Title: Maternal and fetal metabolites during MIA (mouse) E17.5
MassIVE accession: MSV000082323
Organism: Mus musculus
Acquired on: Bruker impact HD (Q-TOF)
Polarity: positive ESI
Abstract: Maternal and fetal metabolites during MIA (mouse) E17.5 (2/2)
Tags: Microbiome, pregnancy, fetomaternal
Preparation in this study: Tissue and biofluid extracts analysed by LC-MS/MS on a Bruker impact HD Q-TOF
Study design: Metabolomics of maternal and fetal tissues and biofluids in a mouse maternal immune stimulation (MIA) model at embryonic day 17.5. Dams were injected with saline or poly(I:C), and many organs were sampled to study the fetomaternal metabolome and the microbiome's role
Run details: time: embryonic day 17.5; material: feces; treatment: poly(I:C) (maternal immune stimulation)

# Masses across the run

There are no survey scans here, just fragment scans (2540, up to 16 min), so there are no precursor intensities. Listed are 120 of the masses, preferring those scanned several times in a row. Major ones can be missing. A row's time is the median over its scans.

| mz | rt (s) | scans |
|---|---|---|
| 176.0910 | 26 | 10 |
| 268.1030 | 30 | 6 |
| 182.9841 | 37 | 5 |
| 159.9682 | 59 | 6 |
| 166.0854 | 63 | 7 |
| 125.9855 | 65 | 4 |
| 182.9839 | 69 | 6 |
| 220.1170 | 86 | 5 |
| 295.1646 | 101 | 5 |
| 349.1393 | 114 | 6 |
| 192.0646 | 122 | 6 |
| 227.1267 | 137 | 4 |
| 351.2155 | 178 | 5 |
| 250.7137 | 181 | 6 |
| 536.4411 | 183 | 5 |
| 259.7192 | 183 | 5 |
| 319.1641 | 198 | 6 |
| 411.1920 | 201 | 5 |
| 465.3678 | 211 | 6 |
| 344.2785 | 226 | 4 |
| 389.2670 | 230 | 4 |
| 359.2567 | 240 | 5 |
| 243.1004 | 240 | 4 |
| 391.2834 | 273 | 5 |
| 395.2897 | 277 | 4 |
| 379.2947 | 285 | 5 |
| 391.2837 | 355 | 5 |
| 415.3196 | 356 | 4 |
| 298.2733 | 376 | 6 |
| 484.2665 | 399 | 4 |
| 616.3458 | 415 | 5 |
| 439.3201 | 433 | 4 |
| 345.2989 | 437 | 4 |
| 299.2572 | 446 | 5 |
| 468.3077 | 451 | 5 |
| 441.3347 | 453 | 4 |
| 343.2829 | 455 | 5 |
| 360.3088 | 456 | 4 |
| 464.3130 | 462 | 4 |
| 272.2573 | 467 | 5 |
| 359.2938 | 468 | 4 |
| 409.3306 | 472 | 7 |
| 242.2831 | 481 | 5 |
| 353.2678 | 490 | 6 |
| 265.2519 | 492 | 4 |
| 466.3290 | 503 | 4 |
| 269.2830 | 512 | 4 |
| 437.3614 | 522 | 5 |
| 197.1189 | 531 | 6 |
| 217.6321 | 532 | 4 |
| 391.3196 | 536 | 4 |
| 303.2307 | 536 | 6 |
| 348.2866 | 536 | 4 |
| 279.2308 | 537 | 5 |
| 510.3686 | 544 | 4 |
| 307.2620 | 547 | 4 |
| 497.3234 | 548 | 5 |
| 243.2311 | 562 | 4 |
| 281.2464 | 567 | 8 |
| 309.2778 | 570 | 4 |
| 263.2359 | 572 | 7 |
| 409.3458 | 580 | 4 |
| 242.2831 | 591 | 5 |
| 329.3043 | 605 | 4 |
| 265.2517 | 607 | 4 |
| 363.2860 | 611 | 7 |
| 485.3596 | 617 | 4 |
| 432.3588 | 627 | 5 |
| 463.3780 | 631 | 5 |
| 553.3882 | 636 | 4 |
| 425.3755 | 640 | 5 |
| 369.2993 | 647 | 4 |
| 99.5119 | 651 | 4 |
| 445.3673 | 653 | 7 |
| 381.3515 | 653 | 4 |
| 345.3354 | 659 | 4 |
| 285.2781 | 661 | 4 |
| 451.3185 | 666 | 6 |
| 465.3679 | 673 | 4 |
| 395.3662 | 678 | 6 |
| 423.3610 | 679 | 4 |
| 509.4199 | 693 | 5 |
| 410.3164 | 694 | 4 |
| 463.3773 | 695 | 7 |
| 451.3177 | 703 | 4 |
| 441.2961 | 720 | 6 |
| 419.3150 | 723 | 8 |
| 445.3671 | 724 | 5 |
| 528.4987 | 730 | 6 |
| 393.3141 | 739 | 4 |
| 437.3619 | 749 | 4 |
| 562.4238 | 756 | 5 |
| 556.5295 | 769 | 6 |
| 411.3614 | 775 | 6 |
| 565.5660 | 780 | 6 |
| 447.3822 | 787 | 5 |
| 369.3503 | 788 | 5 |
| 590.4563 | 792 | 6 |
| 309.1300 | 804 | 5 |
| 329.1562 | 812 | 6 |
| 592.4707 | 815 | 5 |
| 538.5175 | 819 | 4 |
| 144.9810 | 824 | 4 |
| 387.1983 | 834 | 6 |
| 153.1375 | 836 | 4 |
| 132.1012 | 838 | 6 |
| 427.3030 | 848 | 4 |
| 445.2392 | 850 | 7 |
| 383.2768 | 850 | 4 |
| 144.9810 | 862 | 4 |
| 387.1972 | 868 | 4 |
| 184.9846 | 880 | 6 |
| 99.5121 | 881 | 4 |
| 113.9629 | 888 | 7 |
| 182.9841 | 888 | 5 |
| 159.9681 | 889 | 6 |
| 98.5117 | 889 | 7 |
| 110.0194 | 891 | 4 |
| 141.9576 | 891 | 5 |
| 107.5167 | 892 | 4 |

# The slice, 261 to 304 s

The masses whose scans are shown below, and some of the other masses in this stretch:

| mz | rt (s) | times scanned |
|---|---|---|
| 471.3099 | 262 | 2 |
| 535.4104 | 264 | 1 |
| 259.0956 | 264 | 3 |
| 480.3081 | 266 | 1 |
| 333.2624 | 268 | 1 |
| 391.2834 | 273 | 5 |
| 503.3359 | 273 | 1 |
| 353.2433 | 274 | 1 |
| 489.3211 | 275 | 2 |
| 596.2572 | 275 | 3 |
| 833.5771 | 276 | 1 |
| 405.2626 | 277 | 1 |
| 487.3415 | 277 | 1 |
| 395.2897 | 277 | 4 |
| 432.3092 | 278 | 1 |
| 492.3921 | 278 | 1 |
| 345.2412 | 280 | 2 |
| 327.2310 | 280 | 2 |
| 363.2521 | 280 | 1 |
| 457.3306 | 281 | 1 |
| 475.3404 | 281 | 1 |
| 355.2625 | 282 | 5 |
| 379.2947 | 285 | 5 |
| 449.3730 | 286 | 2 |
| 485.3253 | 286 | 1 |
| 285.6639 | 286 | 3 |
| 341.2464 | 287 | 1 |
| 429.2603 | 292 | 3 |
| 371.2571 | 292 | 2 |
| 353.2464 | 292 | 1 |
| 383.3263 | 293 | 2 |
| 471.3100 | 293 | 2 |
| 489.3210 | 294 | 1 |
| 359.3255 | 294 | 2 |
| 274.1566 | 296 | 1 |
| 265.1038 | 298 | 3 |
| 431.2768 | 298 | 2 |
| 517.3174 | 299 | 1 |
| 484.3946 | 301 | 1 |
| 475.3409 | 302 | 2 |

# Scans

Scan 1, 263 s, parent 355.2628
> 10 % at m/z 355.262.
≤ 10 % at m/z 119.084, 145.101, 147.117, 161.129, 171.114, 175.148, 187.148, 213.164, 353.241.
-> Composition C24H35O2+; not identified further.

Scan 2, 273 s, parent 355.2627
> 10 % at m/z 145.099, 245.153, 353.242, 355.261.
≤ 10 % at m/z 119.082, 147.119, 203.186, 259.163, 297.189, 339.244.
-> Tentative composition C24H35O2+. May be an in-source fragment. Some main peaks are unassigned, so the spectrum may be mixed.

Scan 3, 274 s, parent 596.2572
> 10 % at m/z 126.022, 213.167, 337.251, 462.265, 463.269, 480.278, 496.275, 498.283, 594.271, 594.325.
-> Tentatively 3-Sulfocholyltaurine, CC(CCC(=O)NCCS(=O)(=O)O)C1CCC2C3C(O)CC4CC(OS(=O)(=O)O)CCC4(C)C3CC(O)C12C or a related isomer (C26H45NO10S2, [M+H]+). Class: Steroids and steroid derivatives.
Chance of each structure for C26H45NO10S2 [M+H]+:
- 0.32 3-Sulfocholyltaurine, CC(CCC(=O)NCCS(=O)(=O)O)C1CCC2C3C(O)CC4CC(OS(=O)(=O)O)CCC4(C)C3CC(O)C12C
- 0.07 CC(CCC(=O)NCCS(=O)(=O)O)C1CCC2C3C(OS(=O)(=O)O)CC4CC(O)CCC4(C)C3CC(O)C12C
- 0.03 CC(CCC(=O)NCCS(=O)(=O)O)C1CCC2C3C(OS(=O)(=O)O)C(O)C4CC(O)CCC4(C)C3CCC12C
- 0.58 other
Peaks:
- 126.022: C2H8NO3S+
- 213.167: C13H25S+
- 337.251: C24H33O+
- 496.275: C23H46NO6S2+ loss of C3O4

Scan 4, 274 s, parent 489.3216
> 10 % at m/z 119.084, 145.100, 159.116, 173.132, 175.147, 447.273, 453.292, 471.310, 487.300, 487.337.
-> Neutral losses: H2O to 471.310, C3H6 to 447.273. Low-mass fragments fit 173.132 C13H17+, 159.116 C12H15+, 145.100 C11H13+, 119.084 C9H11+.

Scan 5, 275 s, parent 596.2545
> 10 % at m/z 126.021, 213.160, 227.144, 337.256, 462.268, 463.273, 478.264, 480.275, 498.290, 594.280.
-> Tentatively 3-Sulfocholyltaurine, CC(CCC(=O)NCCS(=O)(=O)O)C1CCC2C3C(O)CC4CC(OS(=O)(=O)O)CCC4(C)C3CC(O)C12C or a related isomer (C26H45NO10S2, [M+H]+). Class: Steroids and steroid derivatives.
Chance of each structure for C26H45NO10S2 [M+H]+:
- 0.32 3-Sulfocholyltaurine, CC(CCC(=O)NCCS(=O)(=O)O)C1CCC2C3C(O)CC4CC(OS(=O)(=O)O)CCC4(C)C3CC(O)C12C
- 0.07 CC(CCC(=O)NCCS(=O)(=O)O)C1CCC2C3C(OS(=O)(=O)O)CC4CC(O)CCC4(C)C3CC(O)C12C
- 0.03 CC(CCC(=O)NCCS(=O)(=O)O)C1CCC2C3C(OS(=O)(=O)O)C(O)C4CC(O)CCC4(C)C3CCC12C
- 0.58 other
Peaks:
- 126.021: C2H8NO3S+
- 227.144: C13H23OS+
- 480.275: C22H42NO10+

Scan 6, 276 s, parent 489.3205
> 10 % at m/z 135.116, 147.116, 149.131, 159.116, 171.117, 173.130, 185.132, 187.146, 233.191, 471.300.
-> Tentative composition C29H45O6+.

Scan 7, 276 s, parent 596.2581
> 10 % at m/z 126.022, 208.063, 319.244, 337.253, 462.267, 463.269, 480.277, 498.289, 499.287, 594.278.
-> Tentatively 3-Sulfocholyltaurine, CC(CCC(=O)NCCS(=O)(=O)O)C1CCC2C3C(O)CC4CC(OS(=O)(=O)O)CCC4(C)C3CC(O)C12C or a related isomer (C26H45NO10S2, [M+H]+). Class: Steroids and steroid derivatives.
Chance of each structure for C26H45NO10S2 [M+H]+:
- 0.32 3-Sulfocholyltaurine, CC(CCC(=O)NCCS(=O)(=O)O)C1CCC2C3C(O)CC4CC(OS(=O)(=O)O)CCC4(C)C3CC(O)C12C
- 0.07 CC(CCC(=O)NCCS(=O)(=O)O)C1CCC2C3C(OS(=O)(=O)O)CC4CC(O)CCC4(C)C3CC(O)C12C
- 0.03 CC(CCC(=O)NCCS(=O)(=O)O)C1CCC2C3C(OS(=O)(=O)O)C(O)C4CC(O)CCC4(C)C3CCC12C
- 0.58 other
Peaks:
- 126.022: C2H8NO3S+
- 208.063: C7H14NO4S+
- 498.289: C26H44NO6S+ loss of H2O4S
- 499.287: C26H43O9+ loss of H3NOS2

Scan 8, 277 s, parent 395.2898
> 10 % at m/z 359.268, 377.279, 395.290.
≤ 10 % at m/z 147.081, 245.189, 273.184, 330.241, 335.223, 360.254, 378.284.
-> Tentative composition C25H40NaO2+. Another ion of the same compound would help confirm this.
Peaks:
- 245.189: C17H25O+
- 273.184: C18H25O2+
- 377.279: C25H38NaO+ loss of H2O
- 395.290: precursor

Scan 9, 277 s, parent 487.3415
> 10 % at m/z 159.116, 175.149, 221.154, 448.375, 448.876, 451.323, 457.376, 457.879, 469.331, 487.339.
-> Composition C30H47O5+; not identified further.

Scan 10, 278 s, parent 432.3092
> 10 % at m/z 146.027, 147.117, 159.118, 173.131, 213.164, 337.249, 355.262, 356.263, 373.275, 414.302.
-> Composition C26H42NO4+; not identified further.
Peaks:
- 147.117: C11H15+
- 173.131: C13H17+
- 213.164: C16H21+
- 337.249: C24H33O+
- 355.262: C24H35O2+ loss of C2H7NO2

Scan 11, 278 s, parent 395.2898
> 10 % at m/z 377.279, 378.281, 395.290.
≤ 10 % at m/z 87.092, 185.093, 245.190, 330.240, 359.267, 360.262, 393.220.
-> Tentative composition C25H40NaO2+. Another ion of the same compound would help confirm this.
Peaks:
- 185.093: C11H14NaO+
- 377.279: C25H38NaO+ loss of H2O
- 395.290: precursor

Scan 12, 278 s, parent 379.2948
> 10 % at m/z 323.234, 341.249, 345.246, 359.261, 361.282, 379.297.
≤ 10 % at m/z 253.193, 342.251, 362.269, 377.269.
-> Neutral losses: NH3 to 362.269, H2O to 361.282.

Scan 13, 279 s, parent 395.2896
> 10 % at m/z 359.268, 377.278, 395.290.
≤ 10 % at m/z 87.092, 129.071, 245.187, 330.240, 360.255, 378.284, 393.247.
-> Ranked ion formulas (unconfirmed): C22H39N2O4+ 0.97. Top candidate: [M+H]+ of C22H38N2O4. Under C22H39N2O4+: assigned product ions: 377.278 C22H37N2O3+, 359.268 C22H35N2O2+, 330.240 C21H32NO2+, 87.092 C4H11N2+. Neutral losses: H2O to 377.278, 2 H2O to 359.268.

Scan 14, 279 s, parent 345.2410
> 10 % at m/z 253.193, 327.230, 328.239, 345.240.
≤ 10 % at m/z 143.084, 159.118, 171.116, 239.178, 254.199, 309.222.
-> Composition C22H33O3+; not identified further. Class: Steroids and steroid derivatives.
Peaks:
- 143.084: C11H11+
- 171.116: C13H15+
- 239.178: C18H23+
- 253.193: C19H25+ loss of C3H8O3
- 327.230: C22H31O2+ loss of H2O
- 328.239: C22H32O2+•
- 345.240: precursor

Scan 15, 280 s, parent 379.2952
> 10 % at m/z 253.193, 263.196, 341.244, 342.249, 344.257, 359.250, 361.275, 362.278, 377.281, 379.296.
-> Tentative composition C22H39N2O3+. This scan alone may not settle the call.

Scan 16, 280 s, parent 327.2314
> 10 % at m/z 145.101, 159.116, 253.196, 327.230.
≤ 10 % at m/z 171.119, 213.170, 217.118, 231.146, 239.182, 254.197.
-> Composition C22H31O2+; not identified further.

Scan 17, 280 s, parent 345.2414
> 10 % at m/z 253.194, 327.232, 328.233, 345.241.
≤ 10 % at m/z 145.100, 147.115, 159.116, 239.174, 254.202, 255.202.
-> Composition C22H33O3+; not identified further. This scan alone may not settle the call.

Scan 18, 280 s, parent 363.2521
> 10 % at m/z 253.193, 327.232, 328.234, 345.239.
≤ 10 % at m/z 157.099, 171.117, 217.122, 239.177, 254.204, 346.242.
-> Composition C22H35O4+; not identified further. This scan alone may not settle the call.

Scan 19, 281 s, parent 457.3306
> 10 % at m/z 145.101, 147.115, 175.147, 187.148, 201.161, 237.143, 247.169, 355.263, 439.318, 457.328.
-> Composition C29H45O4+; not identified further. Some main peaks are unassigned, so the spectrum may be mixed.

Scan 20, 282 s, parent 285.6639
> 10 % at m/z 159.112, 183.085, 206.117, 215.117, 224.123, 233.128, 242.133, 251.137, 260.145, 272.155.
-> Unassigned.

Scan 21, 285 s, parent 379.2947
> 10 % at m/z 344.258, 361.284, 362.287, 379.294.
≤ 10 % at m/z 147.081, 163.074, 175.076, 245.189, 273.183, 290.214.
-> Ion C22H39N2O3+, likely [M+H]+ of C22H38N2O3; structure open.
Peaks:
- 147.081: C10H11O+
- 163.074: C10H11O2+
- 245.189: C17H25O+
- 344.258: C22H34NO2+ loss of H2O + NH3
- 361.284: C22H37N2O2+ loss of H2O
- 379.294: precursor

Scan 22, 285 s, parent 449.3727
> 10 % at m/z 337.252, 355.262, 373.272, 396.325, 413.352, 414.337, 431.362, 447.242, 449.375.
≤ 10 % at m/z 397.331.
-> Ranked ion formulas (unconfirmed): C27H49N2O3+ 0.86. Top candidate: [M+H]+ of C27H48N2O3. Under C27H49N2O3+: peaks explained: 431.362 C27H47N2O2+, 414.337 C27H44NO2+, 413.352 C27H45N2O+, 396.325 C27H42NO+. Neutral losses: H2O to 431.362, 2 H2O to 413.352.

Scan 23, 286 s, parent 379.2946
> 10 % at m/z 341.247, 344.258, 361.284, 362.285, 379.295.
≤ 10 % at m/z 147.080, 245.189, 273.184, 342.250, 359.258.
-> Ion C22H39N2O3+, likely [M+H]+ of C22H38N2O3; structure open.
Peaks:
- 147.080: C10H11O+
- 245.189: C17H25O+
- 344.258: C22H34NO2+ loss of H2O + NH3
- 361.284: C22H37N2O2+ loss of H2O
- 379.295: precursor

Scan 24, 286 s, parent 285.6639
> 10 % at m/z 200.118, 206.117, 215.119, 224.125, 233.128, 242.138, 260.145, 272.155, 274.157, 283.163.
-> Unknown.

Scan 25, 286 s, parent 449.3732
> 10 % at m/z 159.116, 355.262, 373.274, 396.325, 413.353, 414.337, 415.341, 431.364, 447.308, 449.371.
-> Tentative composition C27H49N2O3+.

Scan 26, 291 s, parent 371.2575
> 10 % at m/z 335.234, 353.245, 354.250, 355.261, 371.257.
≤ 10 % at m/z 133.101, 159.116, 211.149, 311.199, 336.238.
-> Composition C24H35O3+; not identified further. Class: Steroids and steroid derivatives. May be an in-source fragment.
Peaks:
- 133.101: C10H13+
- 159.116: C12H15+
- 311.199: C21H27O2+ loss of C3H8O
- 335.234: C24H31O+ loss of 2 H2O
- 353.245: C24H33O2+ loss of H2O
- 371.257: precursor

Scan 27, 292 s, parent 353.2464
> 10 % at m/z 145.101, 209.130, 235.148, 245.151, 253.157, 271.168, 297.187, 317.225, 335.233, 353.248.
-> Composition C24H33O2+; not identified further. Class: Steroids and steroid derivatives. May be an in-source fragment.
Peaks:
- 145.101: C11H13+
- 235.148: C18H19+
- 245.151: C16H21O2+
- 253.157: C18H21O+
- 271.168: C18H23O2+ loss of C6H10
- 317.225: C24H29+ loss of 2 H2O
- 335.233: C24H31O+ loss of H2O
- 353.248: precursor

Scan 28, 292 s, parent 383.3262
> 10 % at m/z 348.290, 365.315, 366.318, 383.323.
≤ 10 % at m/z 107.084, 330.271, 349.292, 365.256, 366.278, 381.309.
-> Ion C22H43N2O3+, likely [M+H]+ of C22H42N2O3; structure open.
Peaks:
- 348.290: C22H38NO2+ loss of H2O + NH3
- 365.315: C22H41N2O2+ loss of H2O
- 383.323: precursor

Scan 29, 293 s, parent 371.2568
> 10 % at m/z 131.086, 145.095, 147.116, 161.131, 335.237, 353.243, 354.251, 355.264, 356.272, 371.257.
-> Composition C24H35O3+; not identified further. May be an in-source fragment.

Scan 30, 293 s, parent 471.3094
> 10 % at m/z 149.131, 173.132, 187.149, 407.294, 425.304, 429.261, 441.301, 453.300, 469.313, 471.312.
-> Neutral losses: H2O to 453.300, C3H6 to 429.261, CH2O2 to 425.304, CH2O2 + H2O to 407.294. Low-mass fragments fit 173.132 C13H17+.

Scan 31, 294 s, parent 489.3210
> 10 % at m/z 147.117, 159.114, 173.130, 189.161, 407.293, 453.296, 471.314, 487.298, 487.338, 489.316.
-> [M+H]+ of C29H44O6; best candidate, uncertain: CC1(C)CCC2(C(=O)O)CCC3=C(CCC4C3(C)CCC3C4(C)CC(O)C(O)C3(C)C(=O)O)C2C1.

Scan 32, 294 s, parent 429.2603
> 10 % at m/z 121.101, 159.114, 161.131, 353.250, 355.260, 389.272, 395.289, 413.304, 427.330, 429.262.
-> Composition C24H38NaO5+; not identified further. Another ion of the same compound would help confirm this.

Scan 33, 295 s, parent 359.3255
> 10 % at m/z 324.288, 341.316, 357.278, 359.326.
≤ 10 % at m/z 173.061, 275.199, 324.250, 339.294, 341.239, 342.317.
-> Tentative composition C20H43N2O3+.
Peaks:
- 324.288: C20H38NO2+ loss of H2O + NH3
- 341.316: C20H41N2O2+ loss of H2O
- 359.326: precursor

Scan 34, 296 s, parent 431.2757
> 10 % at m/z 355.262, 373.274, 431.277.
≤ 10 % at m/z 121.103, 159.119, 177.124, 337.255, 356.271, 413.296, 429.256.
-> Composition C24H40NaO5+; not identified further.

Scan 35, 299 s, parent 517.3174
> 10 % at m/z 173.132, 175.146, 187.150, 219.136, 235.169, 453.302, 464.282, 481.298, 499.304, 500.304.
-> Ion C30H45O7+, likely [M+H]+ of C30H44O7; structure open.
Peaks:
- 173.132: C13H17+
- 175.146: C13H19+
- 219.136: C14H19O2+
- 235.169: C15H23O2+
- 499.304: C30H43O6+ loss of H2O

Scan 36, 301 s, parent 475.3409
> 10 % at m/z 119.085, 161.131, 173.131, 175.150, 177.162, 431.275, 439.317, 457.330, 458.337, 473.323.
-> Composition C29H47O5+; not identified further.
Peaks:
- 119.085: C9H11+
- 161.131: C12H17+
- 173.131: C13H17+
- 177.162: C13H21+
- 431.275: C26H39O5+ loss of C3H8
- 439.317: C29H43O3+ loss of 2 H2O
- 457.330: C29H45O4+ loss of H2O
- 458.337: C29H46O4+•

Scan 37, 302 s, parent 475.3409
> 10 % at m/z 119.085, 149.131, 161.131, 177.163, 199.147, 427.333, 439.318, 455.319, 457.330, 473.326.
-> Composition C29H47O5+; not identified further.
Peaks:
- 119.085: C9H11+
- 149.131: C11H17+
- 161.131: C12H17+
- 177.163: C13H21+
- 199.147: C15H19+
- 439.318: C29H43O3+ loss of 2 H2O
- 457.330: C29H45O4+ loss of H2O

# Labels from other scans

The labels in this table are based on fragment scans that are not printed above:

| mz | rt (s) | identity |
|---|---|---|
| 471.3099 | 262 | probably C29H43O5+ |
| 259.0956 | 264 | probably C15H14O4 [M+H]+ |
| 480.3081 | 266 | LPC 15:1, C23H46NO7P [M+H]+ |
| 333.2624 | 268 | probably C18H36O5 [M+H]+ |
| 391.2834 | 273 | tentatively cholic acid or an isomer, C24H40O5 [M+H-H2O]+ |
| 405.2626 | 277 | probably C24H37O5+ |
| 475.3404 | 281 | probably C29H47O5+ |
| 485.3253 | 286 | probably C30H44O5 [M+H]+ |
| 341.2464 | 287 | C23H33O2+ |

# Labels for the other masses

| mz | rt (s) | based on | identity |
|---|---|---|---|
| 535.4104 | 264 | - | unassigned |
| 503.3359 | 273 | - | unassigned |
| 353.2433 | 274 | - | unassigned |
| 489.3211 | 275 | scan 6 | tentatively C29H45O6+ |
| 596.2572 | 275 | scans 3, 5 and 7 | tentatively 3-Sulfocholyltaurine or an isomer, C26H45NO10S2 [M+H]+ |
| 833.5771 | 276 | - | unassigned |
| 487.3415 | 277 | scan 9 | probably C30H47O5+ |
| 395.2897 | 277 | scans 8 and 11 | tentatively C25H40NaO2+ |
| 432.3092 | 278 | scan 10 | C26H42NO4+ |
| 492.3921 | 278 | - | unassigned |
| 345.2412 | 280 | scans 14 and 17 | C22H33O3+ |
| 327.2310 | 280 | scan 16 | probably C22H31O2+ |
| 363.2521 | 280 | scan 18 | probably C22H35O4+ |
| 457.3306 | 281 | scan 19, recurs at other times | probably C29H45O4+ (the spectrum may be mixed) (perhaps background, or a peak's tail) |
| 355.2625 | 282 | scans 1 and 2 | probably C24H35O2+ |
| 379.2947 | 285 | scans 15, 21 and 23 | probably C22H38N2O3 [M+H]+ |
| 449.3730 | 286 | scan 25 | tentatively C27H49N2O3+ |
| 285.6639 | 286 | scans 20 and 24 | unassigned |
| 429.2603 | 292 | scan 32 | probably C24H38NaO5+ |
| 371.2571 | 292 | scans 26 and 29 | C24H35O3+ |
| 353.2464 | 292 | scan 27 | C24H33O2+ |
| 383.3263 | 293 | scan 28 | probably C22H42N2O3 [M+H]+ |
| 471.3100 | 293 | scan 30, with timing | probably [M+H-H2O]+ of the molecule that gives 489.3210 (C29H44O6) |
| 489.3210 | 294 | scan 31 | tentatively CC1(C)CCC2(C(=O)O)CCC3=C(CCC4C3(C)CCC3C4(C)CC(O)C(O)C3(C)C(=O)O)C2C1, C29H44O6 [M+H]+ |
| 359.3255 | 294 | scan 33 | tentatively C20H43N2O3+ |
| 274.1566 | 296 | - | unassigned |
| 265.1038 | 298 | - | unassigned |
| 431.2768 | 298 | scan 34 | probably C24H40NaO5+ |
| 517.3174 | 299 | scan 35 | probably C30H44O7 [M+H]+ |
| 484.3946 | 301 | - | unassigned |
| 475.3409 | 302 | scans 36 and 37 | C29H47O5+ |

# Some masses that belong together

- At 294 s, 2 masses probably come from one molecule, tentatively CC1(C)CCC2(C(=O)O)CCC3=C(CCC4C3(C)CCC3C4(C)CC(O)C(O)C3(C)C(=O)O)C2C1 (C29H44O6): 489.3210 [M+H]+ and 471.3100 [M+H-H2O]+.